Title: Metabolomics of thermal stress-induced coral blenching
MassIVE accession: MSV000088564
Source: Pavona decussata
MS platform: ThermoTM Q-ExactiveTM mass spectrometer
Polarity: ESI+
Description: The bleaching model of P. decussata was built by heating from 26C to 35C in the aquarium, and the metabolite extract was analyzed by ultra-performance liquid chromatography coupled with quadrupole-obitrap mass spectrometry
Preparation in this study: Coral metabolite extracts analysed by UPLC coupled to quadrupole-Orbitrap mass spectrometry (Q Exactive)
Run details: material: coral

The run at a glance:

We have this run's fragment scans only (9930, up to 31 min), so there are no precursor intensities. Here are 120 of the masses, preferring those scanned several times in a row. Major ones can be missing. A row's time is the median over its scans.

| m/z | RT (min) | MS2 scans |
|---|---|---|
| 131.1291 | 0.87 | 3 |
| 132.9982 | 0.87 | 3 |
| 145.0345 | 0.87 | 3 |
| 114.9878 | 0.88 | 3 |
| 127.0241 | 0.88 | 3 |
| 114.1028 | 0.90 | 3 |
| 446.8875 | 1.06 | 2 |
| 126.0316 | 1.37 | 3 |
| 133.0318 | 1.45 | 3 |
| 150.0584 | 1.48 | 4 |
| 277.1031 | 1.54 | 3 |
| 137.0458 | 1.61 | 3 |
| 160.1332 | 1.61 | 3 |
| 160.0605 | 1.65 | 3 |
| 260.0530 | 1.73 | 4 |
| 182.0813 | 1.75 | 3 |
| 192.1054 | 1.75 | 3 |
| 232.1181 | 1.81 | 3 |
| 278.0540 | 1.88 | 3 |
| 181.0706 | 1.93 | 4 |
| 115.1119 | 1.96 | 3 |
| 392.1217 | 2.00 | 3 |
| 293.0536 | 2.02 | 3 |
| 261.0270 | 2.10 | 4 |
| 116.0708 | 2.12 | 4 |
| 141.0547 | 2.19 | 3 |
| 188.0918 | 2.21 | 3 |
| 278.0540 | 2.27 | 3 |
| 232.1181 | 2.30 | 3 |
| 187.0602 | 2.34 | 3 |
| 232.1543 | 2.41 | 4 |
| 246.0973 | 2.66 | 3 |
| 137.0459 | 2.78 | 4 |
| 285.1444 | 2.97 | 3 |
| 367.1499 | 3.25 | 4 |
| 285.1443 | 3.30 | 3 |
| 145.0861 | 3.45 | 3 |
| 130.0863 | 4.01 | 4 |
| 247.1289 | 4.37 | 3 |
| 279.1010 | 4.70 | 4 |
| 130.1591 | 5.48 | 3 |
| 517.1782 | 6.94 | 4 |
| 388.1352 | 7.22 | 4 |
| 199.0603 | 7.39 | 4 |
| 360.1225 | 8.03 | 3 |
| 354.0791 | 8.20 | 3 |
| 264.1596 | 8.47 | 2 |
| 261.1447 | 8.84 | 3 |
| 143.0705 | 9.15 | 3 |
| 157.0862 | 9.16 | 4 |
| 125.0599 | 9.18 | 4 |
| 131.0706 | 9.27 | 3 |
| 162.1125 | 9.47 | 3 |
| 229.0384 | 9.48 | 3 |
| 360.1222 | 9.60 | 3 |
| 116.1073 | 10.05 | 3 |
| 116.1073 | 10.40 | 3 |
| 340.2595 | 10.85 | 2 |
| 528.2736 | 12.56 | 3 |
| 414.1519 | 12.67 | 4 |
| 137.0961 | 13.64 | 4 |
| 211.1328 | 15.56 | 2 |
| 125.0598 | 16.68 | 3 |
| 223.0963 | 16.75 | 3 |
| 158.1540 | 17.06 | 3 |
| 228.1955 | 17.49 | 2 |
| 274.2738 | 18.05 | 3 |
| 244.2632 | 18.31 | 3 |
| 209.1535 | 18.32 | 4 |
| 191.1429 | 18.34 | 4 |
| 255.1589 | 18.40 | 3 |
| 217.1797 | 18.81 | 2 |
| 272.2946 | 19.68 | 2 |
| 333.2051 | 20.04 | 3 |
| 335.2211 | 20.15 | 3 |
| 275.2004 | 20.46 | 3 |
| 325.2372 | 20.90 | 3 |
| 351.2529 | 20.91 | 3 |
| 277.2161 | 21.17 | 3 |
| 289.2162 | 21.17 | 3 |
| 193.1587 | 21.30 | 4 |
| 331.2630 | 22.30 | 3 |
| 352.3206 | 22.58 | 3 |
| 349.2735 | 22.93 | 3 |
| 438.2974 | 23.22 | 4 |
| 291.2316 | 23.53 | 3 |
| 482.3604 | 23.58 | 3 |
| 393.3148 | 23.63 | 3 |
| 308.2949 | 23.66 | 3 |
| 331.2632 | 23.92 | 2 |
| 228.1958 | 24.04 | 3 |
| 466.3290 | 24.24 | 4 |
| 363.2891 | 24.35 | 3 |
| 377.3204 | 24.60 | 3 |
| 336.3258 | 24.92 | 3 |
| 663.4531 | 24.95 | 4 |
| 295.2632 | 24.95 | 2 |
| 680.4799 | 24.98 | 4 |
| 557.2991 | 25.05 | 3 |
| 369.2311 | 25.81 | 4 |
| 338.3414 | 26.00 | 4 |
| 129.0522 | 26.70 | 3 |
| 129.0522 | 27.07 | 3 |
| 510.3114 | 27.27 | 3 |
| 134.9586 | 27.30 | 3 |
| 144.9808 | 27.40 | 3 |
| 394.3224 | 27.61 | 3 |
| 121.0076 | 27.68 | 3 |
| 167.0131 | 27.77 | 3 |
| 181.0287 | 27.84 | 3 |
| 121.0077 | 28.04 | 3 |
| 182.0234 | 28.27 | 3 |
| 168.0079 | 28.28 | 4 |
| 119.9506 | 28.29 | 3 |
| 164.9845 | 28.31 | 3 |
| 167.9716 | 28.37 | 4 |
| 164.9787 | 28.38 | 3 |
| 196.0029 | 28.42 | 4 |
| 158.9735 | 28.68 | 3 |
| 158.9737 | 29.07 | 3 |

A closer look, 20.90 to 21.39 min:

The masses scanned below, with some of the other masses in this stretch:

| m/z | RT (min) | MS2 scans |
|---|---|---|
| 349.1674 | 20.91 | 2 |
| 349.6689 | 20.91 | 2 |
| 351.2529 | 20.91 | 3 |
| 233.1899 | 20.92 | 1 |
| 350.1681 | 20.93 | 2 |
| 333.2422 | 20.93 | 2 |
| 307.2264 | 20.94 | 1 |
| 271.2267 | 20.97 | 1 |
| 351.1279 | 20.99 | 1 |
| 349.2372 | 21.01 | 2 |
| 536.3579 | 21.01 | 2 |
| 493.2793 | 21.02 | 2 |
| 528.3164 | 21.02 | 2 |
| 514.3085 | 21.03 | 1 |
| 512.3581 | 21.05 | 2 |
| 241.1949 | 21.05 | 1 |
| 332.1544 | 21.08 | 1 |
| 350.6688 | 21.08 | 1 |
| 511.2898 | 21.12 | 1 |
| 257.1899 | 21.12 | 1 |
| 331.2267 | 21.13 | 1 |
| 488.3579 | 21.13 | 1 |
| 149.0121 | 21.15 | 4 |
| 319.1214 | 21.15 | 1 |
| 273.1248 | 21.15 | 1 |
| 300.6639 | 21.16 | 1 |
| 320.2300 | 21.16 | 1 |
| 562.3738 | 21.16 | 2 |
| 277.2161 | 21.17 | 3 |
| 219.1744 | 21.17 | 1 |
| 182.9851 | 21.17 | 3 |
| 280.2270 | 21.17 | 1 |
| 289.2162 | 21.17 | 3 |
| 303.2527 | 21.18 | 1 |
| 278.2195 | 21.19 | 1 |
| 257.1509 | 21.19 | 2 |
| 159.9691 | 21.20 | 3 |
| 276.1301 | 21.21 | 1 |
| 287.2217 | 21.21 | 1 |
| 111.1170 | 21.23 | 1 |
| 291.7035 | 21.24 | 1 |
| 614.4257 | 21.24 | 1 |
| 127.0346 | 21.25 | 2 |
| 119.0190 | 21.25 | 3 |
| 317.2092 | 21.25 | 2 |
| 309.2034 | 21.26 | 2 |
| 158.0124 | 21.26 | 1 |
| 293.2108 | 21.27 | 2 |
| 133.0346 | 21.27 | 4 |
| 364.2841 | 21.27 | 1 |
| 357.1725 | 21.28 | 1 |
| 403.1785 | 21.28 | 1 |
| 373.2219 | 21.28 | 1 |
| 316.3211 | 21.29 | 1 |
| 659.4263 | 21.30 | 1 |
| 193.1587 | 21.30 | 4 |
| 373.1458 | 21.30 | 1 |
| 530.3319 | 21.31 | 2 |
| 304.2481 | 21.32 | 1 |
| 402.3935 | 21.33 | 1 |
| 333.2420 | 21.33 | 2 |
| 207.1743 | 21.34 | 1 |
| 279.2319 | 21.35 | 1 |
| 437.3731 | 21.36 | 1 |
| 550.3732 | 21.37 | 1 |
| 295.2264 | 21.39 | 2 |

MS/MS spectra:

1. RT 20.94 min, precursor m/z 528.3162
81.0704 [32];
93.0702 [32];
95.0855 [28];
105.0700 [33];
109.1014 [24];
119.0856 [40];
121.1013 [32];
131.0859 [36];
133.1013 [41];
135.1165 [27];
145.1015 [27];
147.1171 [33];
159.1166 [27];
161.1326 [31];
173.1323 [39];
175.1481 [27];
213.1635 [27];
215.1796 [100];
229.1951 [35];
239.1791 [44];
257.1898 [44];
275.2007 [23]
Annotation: Best ion formula, uncertain: C27H46NO9+.
Annotated peaks:
- 81.0704 C6H9+
- 93.0702 C7H9+
- 95.0855 C7H11+
- 105.0700 C8H9+
- 109.1014 C8H13+
- 119.0856 C9H11+
- 121.1013 C9H13+
- 131.0859 C10H11+
- 133.1013 C10H13+
- 135.1165 C10H15+
- 145.1015 C11H13+
- 147.1171 C11H15+
- 159.1166 C12H15+
- 161.1326 C12H17+
- 173.1323 C13H17+
- 175.1481 C13H19+
- 213.1635 C16H21+
- 215.1796 C16H23+
- 229.1951 C17H25+
- 239.1791 C18H23+
- 257.1898 C18H25O+
- 275.2007 C18H27O2+

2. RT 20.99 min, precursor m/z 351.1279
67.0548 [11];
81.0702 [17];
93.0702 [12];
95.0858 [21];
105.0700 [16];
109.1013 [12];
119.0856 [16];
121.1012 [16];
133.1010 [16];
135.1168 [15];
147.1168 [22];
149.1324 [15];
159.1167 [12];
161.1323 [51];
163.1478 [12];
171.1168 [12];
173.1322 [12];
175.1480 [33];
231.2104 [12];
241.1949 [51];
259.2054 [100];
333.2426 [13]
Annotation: Small ions: 171.1168 C13H15+, 161.1323 C12H17+, 159.1167 C12H15+, 149.1324 C11H17+, 147.1168 C11H15+, 135.1168 C10H15+, 133.1010 C10H13+, 121.1012 C9H13+, 119.0856 C9H11+, 109.1013 C8H13+, 105.0700 C8H9+, 95.0858 C7H11+, 93.0702 C7H9+, 81.0702 C6H9+, 67.0548 C5H7+.

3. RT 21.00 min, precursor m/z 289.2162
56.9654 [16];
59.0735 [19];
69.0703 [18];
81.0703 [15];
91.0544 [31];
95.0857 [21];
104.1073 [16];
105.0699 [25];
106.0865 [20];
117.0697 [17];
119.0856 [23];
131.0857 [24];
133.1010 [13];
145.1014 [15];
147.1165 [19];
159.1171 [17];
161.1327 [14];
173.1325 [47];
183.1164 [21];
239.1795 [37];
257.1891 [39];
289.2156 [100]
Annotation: The ion is C19H29O2+.
Annotated peaks:
- 69.0703 C5H9+
- 81.0703 C6H9+
- 91.0544 C7H7+
- 95.0857 C7H11+
- 105.0699 C8H9+
- 117.0697 C9H9+
- 119.0856 C9H11+
- 131.0857 C10H11+
- 133.1010 C10H13+
- 145.1014 C11H13+
- 147.1165 C11H15+
- 159.1171 C12H15+
- 161.1327 C12H17+
- 173.1325 C13H17+
- 239.1795 C18H23+
- 289.2156 precursor

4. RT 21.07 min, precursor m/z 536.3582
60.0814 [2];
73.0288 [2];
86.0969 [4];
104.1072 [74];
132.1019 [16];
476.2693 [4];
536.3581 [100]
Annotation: Ion C30H50NO7+; neutral C30H49NO7, RDBE 7; structure open.
Annotated peaks:
- 86.0969 C5H12N+
- 104.1072 C5H14NO+
- 132.1019 C6H14NO2+
- 536.3581 precursor

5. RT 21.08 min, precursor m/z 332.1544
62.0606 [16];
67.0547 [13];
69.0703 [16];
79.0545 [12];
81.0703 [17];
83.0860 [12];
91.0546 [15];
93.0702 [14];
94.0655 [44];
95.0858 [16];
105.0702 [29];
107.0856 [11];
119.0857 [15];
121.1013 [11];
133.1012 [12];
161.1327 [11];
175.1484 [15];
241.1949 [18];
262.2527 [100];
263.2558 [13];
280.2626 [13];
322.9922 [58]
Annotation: Small ions: 161.1327 C12H17+, 133.1012 C10H13+, 121.1013 C9H13+, 119.0857 C9H11+, 107.0856 C8H11+, 105.0702 C8H9+, 95.0858 C7H11+, 94.0655 C6H8N+, 93.0702 C7H9+, 91.0546 C7H7+, 83.0860 C6H11+, 81.0703 C6H9+, 79.0545 C6H7+, 69.0703 C5H9+, 67.0547 C5H7+, 62.0606 C2H8NO+.

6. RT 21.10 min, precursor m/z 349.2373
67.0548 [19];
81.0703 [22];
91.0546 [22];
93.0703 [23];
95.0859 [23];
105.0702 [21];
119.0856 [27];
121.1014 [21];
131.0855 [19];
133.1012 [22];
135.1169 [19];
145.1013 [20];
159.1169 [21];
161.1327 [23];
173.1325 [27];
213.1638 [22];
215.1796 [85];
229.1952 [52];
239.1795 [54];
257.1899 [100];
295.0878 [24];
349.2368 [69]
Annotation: The ion is C21H33O4+.
Annotated peaks:
- 67.0548 C5H7+
- 81.0703 C6H9+
- 91.0546 C7H7+
- 93.0703 C7H9+
- 95.0859 C7H11+
- 105.0702 C8H9+
- 119.0856 C9H11+
- 121.1014 C9H13+
- 131.0855 C10H11+
- 133.1012 C10H13+
- 135.1169 C10H15+
- 145.1013 C11H13+
- 159.1169 C12H15+
- 161.1327 C12H17+
- 173.1325 C13H17+
- 213.1638 C16H21+
- 215.1796 C16H23+
- 229.1952 C17H25+
- 239.1795 C18H23+
- 257.1899 C18H25O+ loss of C3H8O3
- 349.2368 precursor

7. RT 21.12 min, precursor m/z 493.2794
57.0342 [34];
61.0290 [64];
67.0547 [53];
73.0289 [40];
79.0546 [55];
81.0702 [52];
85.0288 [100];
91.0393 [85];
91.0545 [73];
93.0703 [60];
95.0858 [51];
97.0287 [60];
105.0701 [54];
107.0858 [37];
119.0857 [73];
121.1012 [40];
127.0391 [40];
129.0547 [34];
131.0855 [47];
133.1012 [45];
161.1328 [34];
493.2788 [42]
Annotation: The ion is C27H41O8+.
Annotated peaks:
- 57.0342 C3H5O+
- 61.0290 C2H5O2+
- 67.0547 C5H7+
- 73.0289 C3H5O2+
- 79.0546 C6H7+
- 81.0702 C6H9+
- 85.0288 C4H5O2+
- 91.0393 C3H7O3+
- 91.0545 C7H7+
- 93.0703 C7H9+
- 95.0858 C7H11+
- 97.0287 C5H5O2+
- 105.0701 C8H9+
- 107.0858 C8H11+
- 119.0857 C9H11+
- 121.1012 C9H13+
- 127.0391 C6H7O3+
- 129.0547 C6H9O3+
- 131.0855 C10H11+
- 133.1012 C10H13+
- 161.1328 C12H17+
- 493.2788 precursor

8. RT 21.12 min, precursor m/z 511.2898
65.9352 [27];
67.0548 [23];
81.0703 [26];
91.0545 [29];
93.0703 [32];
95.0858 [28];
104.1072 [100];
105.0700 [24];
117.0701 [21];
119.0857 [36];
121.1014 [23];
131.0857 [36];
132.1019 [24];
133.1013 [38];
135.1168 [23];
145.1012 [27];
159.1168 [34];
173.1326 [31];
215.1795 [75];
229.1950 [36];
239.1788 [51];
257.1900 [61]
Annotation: The ion is C27H43O9+.
Annotated peaks:
- 67.0548 C5H7+
- 81.0703 C6H9+
- 91.0545 C7H7+
- 93.0703 C7H9+
- 95.0858 C7H11+
- 105.0700 C8H9+
- 117.0701 C9H9+
- 119.0857 C9H11+
- 121.1014 C9H13+
- 131.0857 C10H11+
- 133.1013 C10H13+
- 135.1168 C10H15+
- 145.1012 C11H13+
- 159.1168 C12H15+
- 173.1326 C13H17+
- 215.1795 C16H23+
- 229.1950 C17H25+
- 257.1900 C18H25O+

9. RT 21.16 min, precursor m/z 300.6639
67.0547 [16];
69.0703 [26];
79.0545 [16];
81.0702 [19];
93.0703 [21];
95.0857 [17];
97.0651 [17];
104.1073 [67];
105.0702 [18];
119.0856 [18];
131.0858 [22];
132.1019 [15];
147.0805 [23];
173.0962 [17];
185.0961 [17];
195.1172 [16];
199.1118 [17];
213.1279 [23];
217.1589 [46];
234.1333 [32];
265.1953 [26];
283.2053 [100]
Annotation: Small ions: 97.0651 C6H9O+, 95.0857 C7H11+, 93.0703 C7H9+, 81.0702 C6H9+, 79.0545 C6H7+, 69.0703 C5H9+, 67.0547 C5H7+.

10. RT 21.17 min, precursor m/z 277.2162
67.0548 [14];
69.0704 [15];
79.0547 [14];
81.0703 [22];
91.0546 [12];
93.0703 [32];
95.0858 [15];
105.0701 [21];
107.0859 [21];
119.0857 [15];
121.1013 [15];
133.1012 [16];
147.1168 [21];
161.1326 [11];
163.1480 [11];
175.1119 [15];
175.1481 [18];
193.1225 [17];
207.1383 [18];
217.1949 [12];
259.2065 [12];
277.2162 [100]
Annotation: The ion is C18H29O2+.
Annotated peaks:
- 67.0548 C5H7+
- 69.0704 C5H9+
- 79.0547 C6H7+
- 81.0703 C6H9+
- 91.0546 C7H7+
- 93.0703 C7H9+
- 95.0858 C7H11+
- 105.0701 C8H9+
- 107.0859 C8H11+
- 119.0857 C9H11+
- 121.1013 C9H13+
- 133.1012 C10H13+
- 147.1168 C11H15+
- 161.1326 C12H17+
- 163.1480 C12H19+
- 175.1119 C12H15O+
- 175.1481 C13H19+
- 193.1225 C12H17O2+ loss of C6H12
- 207.1383 C13H19O2+ loss of C5H10
- 217.1949 C16H25+ loss of C2H4O2
- 259.2065 C18H27O+ loss of H2O
- 277.2162 precursor

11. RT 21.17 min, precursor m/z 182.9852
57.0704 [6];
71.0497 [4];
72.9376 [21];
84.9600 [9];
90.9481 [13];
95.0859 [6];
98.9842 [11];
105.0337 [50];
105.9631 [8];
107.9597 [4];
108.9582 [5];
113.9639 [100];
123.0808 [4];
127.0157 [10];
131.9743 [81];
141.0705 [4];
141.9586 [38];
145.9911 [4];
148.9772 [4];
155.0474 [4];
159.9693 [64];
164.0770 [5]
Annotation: Reads as inorganic or metal-containing ion.

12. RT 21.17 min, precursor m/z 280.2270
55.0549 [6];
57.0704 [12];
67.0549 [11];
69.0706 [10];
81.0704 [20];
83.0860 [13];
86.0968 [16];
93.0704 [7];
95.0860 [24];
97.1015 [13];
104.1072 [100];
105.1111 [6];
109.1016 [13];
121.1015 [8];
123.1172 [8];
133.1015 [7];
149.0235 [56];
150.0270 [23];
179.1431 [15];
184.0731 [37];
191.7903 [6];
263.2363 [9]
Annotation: Small ions: 133.1015 C10H13+, 123.1172 C9H15+, 121.1015 C9H13+, 109.1016 C8H13+, 104.1072 C5H14NO+, 97.1015 C7H13+, 95.0860 C7H11+, 93.0704 C7H9+, 86.0968 C5H12N+, 83.0860 C6H11+, 81.0704 C6H9+, 69.0706 C5H9+, 67.0549 C5H7+, 57.0704 C4H9+, 55.0549 C4H7+. Often a marker: 104.1072 (choline); isomers are possible.

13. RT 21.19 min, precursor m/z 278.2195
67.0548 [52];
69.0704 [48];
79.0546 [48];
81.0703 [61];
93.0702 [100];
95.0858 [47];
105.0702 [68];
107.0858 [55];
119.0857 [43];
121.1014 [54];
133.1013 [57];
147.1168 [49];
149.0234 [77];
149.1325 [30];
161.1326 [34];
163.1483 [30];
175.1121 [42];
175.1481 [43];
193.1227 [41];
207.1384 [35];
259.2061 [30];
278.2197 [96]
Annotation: Best ion formula, uncertain: C18H29O2+. What was isolated is the M+1 isotope of that ion.

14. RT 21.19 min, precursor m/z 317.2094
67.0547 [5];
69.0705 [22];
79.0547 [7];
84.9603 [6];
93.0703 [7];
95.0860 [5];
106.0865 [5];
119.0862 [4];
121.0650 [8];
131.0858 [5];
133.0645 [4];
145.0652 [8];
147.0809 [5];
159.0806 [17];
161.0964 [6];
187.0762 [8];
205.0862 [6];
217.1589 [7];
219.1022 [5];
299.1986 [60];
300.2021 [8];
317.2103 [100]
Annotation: Best ion formula, uncertain: C18H30NaO3+. Another ion of the same compound would help confirm this.
Annotated peaks:
- 67.0547 C5H7+
- 69.0705 C5H9+
- 79.0547 C6H7+
- 93.0703 C7H9+
- 95.0860 C7H11+
- 119.0862 C9H11+
- 121.0650 C8H9O+
- 131.0858 C10H11+
- 133.0645 C9H9O+
- 145.0652 C10H9O+
- 147.0809 C10H11O+
- 159.0806 C11H11O+
- 161.0964 C11H13O+
- 217.1589 C15H21O+
- 299.1986 C18H28NaO2+ loss of H2O
- 317.2103 precursor

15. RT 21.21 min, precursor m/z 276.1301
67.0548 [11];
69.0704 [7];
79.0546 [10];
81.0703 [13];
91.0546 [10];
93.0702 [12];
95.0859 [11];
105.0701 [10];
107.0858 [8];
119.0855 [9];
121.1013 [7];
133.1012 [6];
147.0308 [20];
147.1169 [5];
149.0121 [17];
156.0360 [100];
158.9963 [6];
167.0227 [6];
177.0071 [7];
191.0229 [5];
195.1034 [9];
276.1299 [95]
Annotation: Small ions: 121.1013 C9H13+, 119.0855 C9H11+, 105.0701 C8H9+, 69.0704 C5H9+, 67.0548 C5H7+.

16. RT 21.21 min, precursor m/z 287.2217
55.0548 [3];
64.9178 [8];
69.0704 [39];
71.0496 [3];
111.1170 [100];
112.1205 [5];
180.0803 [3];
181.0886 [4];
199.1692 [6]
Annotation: 2,2,4-Trimethyl-1,3-pentadienol diisobutyrate, C16H30O4, [M+H]+, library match (level 2). SMILES CC(C)C(=O)OCC(C)(C)C(OC(=O)C(C)C)C(C)C.
Annotated peaks:
- 55.0548 C4H7+
- 69.0704 C5H9+
- 71.0496 C4H7O+ (piece *C(=O)C(C)C)
- 111.1170 C8H15+

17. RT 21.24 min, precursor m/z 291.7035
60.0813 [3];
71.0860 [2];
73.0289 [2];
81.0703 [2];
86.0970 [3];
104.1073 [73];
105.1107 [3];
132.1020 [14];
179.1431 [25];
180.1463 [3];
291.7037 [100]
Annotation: No annotation.

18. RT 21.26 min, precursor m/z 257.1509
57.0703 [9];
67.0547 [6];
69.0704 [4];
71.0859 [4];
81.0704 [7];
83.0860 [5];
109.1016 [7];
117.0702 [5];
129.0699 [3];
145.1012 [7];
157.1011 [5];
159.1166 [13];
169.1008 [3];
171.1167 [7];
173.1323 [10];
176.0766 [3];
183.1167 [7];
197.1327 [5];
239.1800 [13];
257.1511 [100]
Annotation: Best ion formula, uncertain: C15H22NaO2+. Another ion of the same compound would help confirm this.
Annotated peaks:
- 57.0703 C4H9+
- 67.0547 C5H7+
- 69.0704 C5H9+
- 71.0859 C5H11+
- 81.0704 C6H9+
- 83.0860 C6H11+
- 109.1016 C8H13+
- 117.0702 C9H9+
- 129.0699 C10H9+
- 145.1012 C11H13+
- 157.1011 C12H13+
- 159.1166 C12H15+ loss of C3H7NaO2
- 169.1008 C13H13+
- 171.1167 C13H15+
- 173.1323 C13H17+ loss of C2H5NaO2
- 183.1167 C14H15+
- 197.1327 C15H17+
- 257.1511 precursor

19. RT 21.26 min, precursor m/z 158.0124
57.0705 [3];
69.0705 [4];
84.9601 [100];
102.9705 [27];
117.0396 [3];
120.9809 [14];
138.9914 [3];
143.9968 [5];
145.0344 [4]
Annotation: Reads as calcium adduct ion (CaC4H8NO3+).

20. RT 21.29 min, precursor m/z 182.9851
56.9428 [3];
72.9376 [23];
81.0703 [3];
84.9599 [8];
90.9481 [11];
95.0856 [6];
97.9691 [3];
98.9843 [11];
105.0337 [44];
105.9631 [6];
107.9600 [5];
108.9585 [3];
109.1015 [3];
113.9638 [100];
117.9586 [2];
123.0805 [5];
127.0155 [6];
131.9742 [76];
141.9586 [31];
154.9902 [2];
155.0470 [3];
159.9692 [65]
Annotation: Reads as inorganic or metal-containing ion.

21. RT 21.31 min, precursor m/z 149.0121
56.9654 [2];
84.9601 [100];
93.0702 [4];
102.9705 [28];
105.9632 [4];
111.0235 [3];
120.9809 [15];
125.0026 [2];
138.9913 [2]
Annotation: Reads as calcium adduct ion (CaC3H9O4+).

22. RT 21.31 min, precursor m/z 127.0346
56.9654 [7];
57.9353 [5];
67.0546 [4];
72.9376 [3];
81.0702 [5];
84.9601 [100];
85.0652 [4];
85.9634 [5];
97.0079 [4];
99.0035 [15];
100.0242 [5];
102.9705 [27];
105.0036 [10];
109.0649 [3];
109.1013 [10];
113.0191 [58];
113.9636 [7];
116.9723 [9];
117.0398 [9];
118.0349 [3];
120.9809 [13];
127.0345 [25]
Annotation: Neutral losses: C2H4 to 99.0035.

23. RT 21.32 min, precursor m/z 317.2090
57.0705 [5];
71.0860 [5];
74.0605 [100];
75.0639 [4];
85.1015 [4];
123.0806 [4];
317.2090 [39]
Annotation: The ion is C18H30NaO3+. Another ion of the same compound would help confirm this.

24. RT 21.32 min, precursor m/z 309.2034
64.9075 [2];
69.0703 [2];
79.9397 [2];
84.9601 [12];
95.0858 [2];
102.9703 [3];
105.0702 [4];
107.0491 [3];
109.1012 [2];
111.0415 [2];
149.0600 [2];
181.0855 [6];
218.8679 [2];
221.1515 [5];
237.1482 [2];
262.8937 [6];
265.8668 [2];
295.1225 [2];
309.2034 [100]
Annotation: Appears at about the same time as scan 16, and the two masses fit one molecule, C16H30O4, as [M+H]+ there and [M+Na]+ here. That would make the ion C16H30NaO4+.

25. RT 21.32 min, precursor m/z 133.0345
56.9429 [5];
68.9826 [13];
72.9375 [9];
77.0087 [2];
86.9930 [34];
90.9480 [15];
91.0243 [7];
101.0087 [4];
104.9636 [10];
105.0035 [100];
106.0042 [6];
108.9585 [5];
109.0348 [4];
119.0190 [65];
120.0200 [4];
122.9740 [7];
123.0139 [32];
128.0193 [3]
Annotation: Reads as magnesium adduct ion (MgC3H9O4+).

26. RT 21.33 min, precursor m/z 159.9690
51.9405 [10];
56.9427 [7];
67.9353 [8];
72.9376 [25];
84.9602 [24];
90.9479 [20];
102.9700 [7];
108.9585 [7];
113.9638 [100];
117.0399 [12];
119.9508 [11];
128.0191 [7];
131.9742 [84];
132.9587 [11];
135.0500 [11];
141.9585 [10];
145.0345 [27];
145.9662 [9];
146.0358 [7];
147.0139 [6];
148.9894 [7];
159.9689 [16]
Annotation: Reads as inorganic or metal-containing ion.

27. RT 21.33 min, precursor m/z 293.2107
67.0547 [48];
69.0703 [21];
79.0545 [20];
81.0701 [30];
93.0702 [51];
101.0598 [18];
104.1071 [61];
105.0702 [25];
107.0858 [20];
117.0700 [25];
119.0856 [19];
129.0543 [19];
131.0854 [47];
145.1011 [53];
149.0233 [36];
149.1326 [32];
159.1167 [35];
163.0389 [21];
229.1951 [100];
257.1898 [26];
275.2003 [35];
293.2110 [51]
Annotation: Tentatively the lipid FA 18:4;O (C18H28O3, [M+H]+).
Annotated peaks:
- 67.0547 C5H7+
- 69.0703 C5H9+
- 79.0545 C6H7+
- 81.0701 C6H9+
- 93.0702 C7H9+
- 101.0598 C5H9O2+
- 105.0702 C8H9+
- 107.0858 C8H11+
- 117.0700 C9H9+
- 119.0856 C9H11+
- 129.0543 C6H9O3+
- 131.0854 C10H11+
- 145.1011 C11H13+
- 149.1326 C11H17+
- 159.1167 C12H15+
- 229.1951 C17H25+ loss of CH2O2 + H2O
- 257.1898 C18H25O+ loss of 2 H2O
- 275.2003 C18H27O2+ loss of H2O
- 293.2110 precursor

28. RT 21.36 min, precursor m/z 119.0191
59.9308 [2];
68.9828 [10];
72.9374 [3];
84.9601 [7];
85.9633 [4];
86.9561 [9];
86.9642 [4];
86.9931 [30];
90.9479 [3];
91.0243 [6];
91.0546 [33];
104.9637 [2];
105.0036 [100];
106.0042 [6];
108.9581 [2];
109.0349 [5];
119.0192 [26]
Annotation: Reads as magnesium adduct ion (MgC2H7O4+).

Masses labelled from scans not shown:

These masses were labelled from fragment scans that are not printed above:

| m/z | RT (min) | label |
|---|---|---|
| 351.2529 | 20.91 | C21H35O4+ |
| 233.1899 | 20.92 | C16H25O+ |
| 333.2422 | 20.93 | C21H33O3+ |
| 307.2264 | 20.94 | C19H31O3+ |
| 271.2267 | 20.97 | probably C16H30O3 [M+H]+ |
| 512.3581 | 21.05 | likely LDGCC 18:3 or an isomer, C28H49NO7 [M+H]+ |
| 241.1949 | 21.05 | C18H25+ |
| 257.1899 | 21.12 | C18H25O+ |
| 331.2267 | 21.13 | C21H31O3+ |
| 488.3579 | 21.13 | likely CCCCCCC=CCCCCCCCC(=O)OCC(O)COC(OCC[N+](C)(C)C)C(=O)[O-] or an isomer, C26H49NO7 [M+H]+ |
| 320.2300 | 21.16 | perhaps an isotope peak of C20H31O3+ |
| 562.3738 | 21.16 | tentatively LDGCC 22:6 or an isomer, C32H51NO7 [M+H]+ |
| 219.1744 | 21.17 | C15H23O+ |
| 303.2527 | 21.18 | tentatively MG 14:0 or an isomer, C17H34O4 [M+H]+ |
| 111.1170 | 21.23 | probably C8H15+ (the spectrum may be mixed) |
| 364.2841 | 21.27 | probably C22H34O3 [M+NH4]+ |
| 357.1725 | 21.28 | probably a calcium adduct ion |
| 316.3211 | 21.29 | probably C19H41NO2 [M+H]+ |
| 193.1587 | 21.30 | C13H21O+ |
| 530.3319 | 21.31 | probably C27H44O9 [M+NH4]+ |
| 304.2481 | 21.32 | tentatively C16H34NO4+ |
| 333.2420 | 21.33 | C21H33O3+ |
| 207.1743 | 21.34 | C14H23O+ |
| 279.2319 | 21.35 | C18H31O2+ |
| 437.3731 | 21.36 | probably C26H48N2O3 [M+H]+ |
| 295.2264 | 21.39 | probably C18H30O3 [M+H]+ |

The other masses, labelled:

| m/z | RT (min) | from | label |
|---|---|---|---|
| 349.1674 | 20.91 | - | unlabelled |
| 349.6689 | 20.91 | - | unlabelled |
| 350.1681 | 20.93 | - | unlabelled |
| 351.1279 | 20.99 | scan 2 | unlabelled |
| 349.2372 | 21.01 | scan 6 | C21H33O4+ |
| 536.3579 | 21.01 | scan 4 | C30H50NO7+ |
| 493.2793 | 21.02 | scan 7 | C27H41O8+ |
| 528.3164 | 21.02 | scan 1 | tentatively C27H46NO9+ |
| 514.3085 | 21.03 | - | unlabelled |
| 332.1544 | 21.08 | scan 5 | unlabelled |
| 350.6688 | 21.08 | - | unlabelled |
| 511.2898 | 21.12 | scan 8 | C27H43O9+ |
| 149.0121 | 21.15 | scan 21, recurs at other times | probably a calcium adduct ion (perhaps background, or a peak's tail) |
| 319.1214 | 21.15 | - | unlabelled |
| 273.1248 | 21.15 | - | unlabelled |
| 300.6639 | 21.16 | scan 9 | unlabelled |
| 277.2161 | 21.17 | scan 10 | C18H29O2+ |
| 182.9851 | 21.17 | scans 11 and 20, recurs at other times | probably an inorganic or metal-containing ion (perhaps background, or a peak's tail) |
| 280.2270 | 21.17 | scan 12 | unlabelled |
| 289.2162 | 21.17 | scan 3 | C19H29O2+ |
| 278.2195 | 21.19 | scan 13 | perhaps an isotope peak of C18H29O2+ |
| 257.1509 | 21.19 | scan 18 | tentatively C15H22NaO2+ |
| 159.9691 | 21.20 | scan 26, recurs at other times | probably an inorganic or metal-containing ion (perhaps background, or a peak's tail) |
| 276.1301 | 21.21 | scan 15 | unlabelled |
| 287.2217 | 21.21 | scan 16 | putatively 2,2,4-Trimethyl-1,3-pentadienol diisobutyrate, C16H30O4 [M+H]+, usually a lab contaminant |
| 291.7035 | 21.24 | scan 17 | unlabelled |
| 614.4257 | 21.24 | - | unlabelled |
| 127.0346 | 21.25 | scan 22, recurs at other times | unlabelled (perhaps background, or a peak's tail) |
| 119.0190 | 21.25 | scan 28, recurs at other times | probably a magnesium adduct ion (perhaps background, or a peak's tail) |
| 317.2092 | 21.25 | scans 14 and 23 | tentatively C18H30NaO3+ |
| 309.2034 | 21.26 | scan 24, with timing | probably [M+Na]+ of the molecule that gives 287.2217 (C16H30O4), usually a lab contaminant |
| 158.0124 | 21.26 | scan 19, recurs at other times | probably a calcium adduct ion (perhaps background, or a peak's tail) |
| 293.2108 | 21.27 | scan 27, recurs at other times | tentatively FA 18:4;O, C18H28O3 [M+H]+ (perhaps background, or a peak's tail) |
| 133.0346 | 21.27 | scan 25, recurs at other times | probably a magnesium adduct ion (perhaps background, or a peak's tail) |
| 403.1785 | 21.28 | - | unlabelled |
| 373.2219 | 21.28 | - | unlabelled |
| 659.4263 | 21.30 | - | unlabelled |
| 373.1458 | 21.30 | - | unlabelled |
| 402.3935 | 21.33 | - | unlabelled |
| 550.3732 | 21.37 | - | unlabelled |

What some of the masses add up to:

- At 21.21 min, 2 masses probably come from one molecule, putatively 2,2,4-Trimethyl-1,3-pentadienol diisobutyrate (C16H30O4), usually a lab contaminant: 287.2217 [M+H]+ and 309.2034 [M+Na]+.